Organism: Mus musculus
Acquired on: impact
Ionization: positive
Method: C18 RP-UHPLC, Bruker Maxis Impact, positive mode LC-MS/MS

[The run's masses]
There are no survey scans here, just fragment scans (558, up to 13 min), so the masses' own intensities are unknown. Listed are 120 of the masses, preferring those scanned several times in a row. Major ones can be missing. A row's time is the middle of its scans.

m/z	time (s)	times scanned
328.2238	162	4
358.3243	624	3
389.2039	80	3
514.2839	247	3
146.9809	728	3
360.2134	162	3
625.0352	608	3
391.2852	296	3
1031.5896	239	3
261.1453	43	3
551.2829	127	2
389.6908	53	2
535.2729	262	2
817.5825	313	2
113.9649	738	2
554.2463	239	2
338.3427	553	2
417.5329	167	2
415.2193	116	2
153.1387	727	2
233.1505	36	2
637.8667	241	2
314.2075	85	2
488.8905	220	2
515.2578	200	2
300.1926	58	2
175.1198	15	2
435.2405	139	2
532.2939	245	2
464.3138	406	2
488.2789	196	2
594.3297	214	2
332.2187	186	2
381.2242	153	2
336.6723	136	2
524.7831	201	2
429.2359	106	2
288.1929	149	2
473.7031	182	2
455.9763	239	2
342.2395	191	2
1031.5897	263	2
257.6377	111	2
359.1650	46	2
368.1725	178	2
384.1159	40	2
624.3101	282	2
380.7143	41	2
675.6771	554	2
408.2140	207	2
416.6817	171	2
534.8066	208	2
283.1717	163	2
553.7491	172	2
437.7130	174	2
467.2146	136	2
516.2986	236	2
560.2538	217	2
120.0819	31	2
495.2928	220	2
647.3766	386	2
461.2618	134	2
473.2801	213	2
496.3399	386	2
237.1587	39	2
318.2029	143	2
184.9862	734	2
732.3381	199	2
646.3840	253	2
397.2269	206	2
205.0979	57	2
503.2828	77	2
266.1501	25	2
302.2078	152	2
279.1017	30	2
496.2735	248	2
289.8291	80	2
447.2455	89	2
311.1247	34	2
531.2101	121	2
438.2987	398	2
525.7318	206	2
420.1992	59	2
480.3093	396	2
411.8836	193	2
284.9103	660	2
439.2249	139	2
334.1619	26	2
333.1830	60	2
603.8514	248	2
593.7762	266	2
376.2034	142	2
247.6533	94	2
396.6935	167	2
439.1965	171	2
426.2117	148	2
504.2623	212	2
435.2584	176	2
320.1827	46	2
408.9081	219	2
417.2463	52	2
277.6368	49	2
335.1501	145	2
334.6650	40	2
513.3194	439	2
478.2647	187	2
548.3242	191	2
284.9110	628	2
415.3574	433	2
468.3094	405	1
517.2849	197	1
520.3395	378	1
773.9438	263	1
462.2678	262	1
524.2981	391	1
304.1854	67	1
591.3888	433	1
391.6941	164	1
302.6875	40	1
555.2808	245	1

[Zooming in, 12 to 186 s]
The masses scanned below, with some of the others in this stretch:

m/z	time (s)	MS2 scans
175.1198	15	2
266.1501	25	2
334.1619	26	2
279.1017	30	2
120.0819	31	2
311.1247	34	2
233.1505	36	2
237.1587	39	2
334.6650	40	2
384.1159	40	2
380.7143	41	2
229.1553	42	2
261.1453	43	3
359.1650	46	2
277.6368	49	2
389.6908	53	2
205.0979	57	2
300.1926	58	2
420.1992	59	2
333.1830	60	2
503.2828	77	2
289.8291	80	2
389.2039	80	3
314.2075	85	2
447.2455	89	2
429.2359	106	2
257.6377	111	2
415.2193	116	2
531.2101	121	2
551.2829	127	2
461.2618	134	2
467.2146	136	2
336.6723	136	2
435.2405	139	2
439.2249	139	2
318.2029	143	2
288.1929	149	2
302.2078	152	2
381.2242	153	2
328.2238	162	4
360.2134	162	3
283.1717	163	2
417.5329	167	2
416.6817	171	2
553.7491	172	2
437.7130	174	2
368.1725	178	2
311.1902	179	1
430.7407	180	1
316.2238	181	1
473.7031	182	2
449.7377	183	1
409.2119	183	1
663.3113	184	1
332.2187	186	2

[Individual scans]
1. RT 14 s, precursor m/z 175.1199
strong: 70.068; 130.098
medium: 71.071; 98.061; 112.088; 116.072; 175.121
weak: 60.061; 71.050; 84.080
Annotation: Likely Arginine, NC(N)=NCCCC(N)C(=O)O (C6H14N4O2, [M+H]+). Some main peaks are unassigned, so the spectrum may be mixed.

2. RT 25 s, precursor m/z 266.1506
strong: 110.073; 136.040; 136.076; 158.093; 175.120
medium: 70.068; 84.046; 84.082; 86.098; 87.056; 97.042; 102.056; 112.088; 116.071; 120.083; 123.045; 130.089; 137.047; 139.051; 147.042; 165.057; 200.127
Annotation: By mass alone: 158.093 C6H12N3O2+, 139.051 C6H7N2O2+, 123.045 C7H7O2+, 116.071 C5H10NO2+, 102.056 C4H8NO2+, 87.056 C3H7N2O+, 86.098 C5H12N+.

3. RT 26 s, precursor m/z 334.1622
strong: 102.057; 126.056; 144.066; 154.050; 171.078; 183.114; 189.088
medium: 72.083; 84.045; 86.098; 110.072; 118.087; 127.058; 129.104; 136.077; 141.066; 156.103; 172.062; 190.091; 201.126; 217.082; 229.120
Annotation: [M+H]+ of C13H23N3O7; a weak lead is Ser-Glu-Val, CC(C)C(NC(=O)C(CCC(=O)O)NC(=O)C(N)CO)C(=O)O or something close to it. Estimated probability 0.57.
Peaks:
- 229.120 C10H17N2O4+
- 217.082 C8H13N2O5+
- 201.126 C9H17N2O3+
- 189.088 C7H13N2O4+
- 183.114 C9H15N2O2+
- 171.078 C7H11N2O3+
- 156.103 C8H14NO2+
- 154.050 C7H8NO3+
- 144.066 C6H10NO3+
- 141.066 C6H9N2O2+
- 126.056 C6H8NO2+
- 118.087 C5H12NO2+
- 110.072 C5H8N3+
- 84.045 C4H6NO+

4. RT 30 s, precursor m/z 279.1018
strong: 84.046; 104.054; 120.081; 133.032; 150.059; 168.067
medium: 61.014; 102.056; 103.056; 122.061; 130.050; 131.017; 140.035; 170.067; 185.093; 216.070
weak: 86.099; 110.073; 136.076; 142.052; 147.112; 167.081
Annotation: Likely gamma-Glutamylmethionine, CSCCC(NC(=O)CCC(N)C(=O)O)C(=O)O (C10H18N2O5S, [M+H]+). Estimated probability 0.78. Class: Carboxylic acids and derivatives.
Chance of each structure for C10H18N2O5S [M+H]+:
- gamma-Glutamylmethionine, CSCCC(NC(=O)CCC(N)C(=O)O)C(=O)O: 78%
- other: 22%
Peaks:
- 216.070 C9H14NO3S+ (CH5NO2 lost)
- 185.093 C8H13N2O3+ (C2H6O2S lost)
- 168.067 C8H10NO3+
- 150.059 C5H12NO2S+
- 140.035 C6H6NO3+
- 133.032 C5H9O2S+
- 131.017 C5H7O2S+
- 130.050 C5H8NO3+
- 122.061 C7H8NO+
- 104.054 C4H10NS+
- 102.056 C4H8NO2+

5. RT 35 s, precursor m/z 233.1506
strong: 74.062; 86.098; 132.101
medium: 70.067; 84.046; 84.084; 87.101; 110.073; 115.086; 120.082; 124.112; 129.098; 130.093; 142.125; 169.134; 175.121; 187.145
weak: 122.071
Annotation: Likely formula C10H20N2O4 ([M+H]+, ion C10H21N2O4+). This scan alone may not settle the call. Estimated probability 0.93.
Chance of each structure for C10H20N2O4 [M+H]+:
- Thr-Ile, CCC(C)C(NC(=O)C(N)C(C)O)C(=O)O: 17%
- Threonylleucine, CC(C)CC(NC(=O)C(N)C(C)O)C(=O)O: 5%
- other: 78%
Peaks:
- 187.145 C9H19N2O2+ (CH2O2 lost)
- 169.134 C9H17N2O+ (CH2O2 + H2O lost)
- 124.112 C8H14N+
- 86.098 C5H12N+

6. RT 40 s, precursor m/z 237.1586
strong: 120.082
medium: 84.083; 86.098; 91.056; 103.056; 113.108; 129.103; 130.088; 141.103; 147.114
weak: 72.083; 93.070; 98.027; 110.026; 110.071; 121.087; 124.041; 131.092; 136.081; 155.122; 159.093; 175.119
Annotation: Likely formula C13H20N2O2 ([M+H]+, ion C13H21N2O2+). This scan alone may not settle the call. Estimated probability 0.79.
Peaks:
- 147.114 C6H15N2O2+ (C7H6 lost)
- 141.103 C7H13N2O+ (C6H8O lost)
- 113.108 C6H13N2+
- 103.056 C8H7+
- 86.098 C5H12N+

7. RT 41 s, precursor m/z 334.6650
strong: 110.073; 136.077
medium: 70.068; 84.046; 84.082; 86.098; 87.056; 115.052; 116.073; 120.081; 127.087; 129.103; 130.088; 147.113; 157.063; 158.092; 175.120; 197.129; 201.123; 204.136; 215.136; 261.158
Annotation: By mass alone: 130.088 C6H12NO2+, 87.056 C3H7N2O+, 86.098 C5H12N+, 84.082 C5H10N+.

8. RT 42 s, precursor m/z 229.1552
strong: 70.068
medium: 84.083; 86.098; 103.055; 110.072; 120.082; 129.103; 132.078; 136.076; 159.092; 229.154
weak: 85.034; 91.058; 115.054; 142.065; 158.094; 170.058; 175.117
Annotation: Likely formula C11H20N2O3 ([M+H]+, ion C11H21N2O3+). Some main peaks are unassigned, so the spectrum may be mixed.

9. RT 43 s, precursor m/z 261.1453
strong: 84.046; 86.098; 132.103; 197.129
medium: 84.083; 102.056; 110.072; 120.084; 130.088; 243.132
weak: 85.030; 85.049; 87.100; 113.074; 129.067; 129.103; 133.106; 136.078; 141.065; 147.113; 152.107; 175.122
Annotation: Best ion formula, uncertain: C11H21N2O5+. This scan alone may not settle the call. Some main peaks are unassigned, so the spectrum may be mixed.

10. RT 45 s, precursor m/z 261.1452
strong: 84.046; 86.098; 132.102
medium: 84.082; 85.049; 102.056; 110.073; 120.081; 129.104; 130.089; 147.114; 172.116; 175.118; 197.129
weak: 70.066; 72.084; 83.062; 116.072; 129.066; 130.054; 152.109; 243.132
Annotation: Best ion formula, uncertain: C11H21N2O5+. This scan alone may not settle the call. Some main peaks are unassigned, so the spectrum may be mixed.

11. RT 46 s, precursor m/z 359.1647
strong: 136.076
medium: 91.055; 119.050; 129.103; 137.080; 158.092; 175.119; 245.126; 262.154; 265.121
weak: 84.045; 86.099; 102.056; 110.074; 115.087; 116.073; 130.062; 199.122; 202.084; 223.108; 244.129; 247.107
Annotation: By mass alone: 158.092 C6H12N3O2+, 91.055 C7H7+.

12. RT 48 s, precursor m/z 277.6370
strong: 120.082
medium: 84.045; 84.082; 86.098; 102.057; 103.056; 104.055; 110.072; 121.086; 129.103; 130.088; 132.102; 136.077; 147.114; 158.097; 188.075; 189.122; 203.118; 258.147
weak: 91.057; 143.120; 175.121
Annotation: Unknown.

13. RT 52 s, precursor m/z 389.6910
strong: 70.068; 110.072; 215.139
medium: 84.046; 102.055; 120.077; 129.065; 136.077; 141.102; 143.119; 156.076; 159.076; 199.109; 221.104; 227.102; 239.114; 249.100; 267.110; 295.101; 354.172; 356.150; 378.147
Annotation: By mass alone: 143.119 C7H15N2O+, 102.055 C4H8NO2+.

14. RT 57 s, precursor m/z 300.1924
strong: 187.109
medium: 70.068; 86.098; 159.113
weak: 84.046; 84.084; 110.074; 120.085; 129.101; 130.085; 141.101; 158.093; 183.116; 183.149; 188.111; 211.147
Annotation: Likely formula C14H25N3O4 ([M+H]+, ion C14H26N3O4+). Estimated probability 0.98.
Chance of each structure for C14H25N3O4 [M+H]+:
- Ile-Pro-Ala, CCC(C)C(N)C(=O)N1CCCC1C(=O)NC(C)C(=O)O: 16%
- Leu-Pro-Ala, CC(C)CC(N)C(=O)N1CCCC1C(=O)NC(C)C(=O)O: 11%
- other: 73%
Peaks:
- 187.109 C8H15N2O3+
- 159.113 C7H15N2O2+
- 86.098 C5H12N+

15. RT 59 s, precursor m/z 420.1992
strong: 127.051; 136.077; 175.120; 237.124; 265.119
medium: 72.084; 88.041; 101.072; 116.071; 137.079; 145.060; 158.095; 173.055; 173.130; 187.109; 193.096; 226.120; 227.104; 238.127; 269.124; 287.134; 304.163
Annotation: By mass alone: 173.055 C6H9N2O4+, 116.071 C5H10NO2+, 101.072 C4H9N2O+.

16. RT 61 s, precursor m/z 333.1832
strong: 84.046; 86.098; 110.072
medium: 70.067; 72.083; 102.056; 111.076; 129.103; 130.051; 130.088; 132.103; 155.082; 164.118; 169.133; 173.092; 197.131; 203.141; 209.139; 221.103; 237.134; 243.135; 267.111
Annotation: Best ion formula, uncertain: C14H26N3O6+. The selected precursor is its M+1 isotope peak. Estimated probability 0.72.

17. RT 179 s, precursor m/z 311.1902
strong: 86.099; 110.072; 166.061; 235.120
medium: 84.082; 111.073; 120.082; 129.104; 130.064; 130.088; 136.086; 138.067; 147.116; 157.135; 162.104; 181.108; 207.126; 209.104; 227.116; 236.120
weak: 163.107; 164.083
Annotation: By mass alone: 157.135 C8H17N2O+, 84.082 C5H10N+.

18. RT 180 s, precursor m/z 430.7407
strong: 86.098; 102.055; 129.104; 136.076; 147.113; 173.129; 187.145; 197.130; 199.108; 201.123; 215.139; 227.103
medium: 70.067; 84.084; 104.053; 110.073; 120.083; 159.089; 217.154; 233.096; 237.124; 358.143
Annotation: By mass alone: 147.113 C6H15N2O2+, 102.055 C4H8NO2+.

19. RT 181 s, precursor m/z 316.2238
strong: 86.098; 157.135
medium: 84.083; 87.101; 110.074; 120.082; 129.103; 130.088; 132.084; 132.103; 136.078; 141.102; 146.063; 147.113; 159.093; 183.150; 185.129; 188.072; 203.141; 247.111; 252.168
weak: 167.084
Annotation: Best ion formula, uncertain: C15H30N3O4+. This scan alone may not settle the call. Some main peaks are unassigned, so the spectrum may be mixed.

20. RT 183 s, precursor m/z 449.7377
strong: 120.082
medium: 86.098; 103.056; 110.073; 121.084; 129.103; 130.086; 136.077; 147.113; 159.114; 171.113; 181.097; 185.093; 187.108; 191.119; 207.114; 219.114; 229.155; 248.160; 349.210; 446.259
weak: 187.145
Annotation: By mass alone: 147.113 C6H15N2O2+, 103.056 C8H7+, 86.098 C5H12N+.

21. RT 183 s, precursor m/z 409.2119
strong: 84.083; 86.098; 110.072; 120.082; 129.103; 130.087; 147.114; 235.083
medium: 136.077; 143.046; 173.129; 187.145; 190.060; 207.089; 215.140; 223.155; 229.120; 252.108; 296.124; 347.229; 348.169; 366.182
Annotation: Unknown.

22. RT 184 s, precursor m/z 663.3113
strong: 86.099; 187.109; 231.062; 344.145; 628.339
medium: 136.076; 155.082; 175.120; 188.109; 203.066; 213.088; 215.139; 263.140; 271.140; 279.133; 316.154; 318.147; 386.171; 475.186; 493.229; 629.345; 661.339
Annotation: No annotation.

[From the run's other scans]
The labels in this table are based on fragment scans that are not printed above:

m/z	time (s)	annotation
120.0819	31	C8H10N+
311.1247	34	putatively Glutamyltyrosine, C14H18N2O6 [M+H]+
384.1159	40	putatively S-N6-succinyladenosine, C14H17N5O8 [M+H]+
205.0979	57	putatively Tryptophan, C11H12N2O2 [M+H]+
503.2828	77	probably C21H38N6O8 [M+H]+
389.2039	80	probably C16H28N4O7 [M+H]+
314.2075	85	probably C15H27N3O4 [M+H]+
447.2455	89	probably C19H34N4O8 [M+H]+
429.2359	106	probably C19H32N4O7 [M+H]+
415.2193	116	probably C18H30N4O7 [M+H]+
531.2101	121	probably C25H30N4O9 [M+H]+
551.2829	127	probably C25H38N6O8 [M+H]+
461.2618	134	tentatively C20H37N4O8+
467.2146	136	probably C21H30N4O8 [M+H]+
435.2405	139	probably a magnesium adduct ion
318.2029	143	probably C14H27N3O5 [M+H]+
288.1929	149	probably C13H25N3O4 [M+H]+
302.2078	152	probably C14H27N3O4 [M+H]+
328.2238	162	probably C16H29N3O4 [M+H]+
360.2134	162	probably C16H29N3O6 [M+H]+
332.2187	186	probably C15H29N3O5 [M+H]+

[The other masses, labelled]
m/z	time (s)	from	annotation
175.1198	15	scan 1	likely Arginine, C6H14N4O2 [M+H]+ (the spectrum may be mixed)
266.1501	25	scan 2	unknown
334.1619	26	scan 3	tentatively Ser-Glu-Val or an isomer, C13H23N3O7 [M+H]+
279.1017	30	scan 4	likely gamma-Glutamylmethionine, C10H18N2O5S [M+H]+
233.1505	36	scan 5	probably C10H20N2O4 [M+H]+
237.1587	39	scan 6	probably C13H20N2O2 [M+H]+
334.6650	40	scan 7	unknown
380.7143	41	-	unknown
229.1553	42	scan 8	probably C11H20N2O3 [M+H]+ (the spectrum may be mixed)
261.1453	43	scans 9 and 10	tentatively C11H21N2O5+ (the spectrum may be mixed)
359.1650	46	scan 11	unknown
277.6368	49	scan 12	unknown
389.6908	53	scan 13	unknown
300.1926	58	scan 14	probably C14H25N3O4 [M+H]+
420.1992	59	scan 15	unknown
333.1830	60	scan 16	perhaps an isotope peak of C14H26N3O6+
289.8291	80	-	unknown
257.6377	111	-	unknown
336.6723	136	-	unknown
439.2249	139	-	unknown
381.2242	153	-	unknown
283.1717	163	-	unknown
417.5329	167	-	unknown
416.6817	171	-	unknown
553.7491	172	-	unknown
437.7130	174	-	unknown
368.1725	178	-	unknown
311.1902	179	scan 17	unknown
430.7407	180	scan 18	unknown
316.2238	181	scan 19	tentatively C15H30N3O4+ (the spectrum may be mixed)
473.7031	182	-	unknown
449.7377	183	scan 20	unknown
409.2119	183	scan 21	unknown
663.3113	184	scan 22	unknown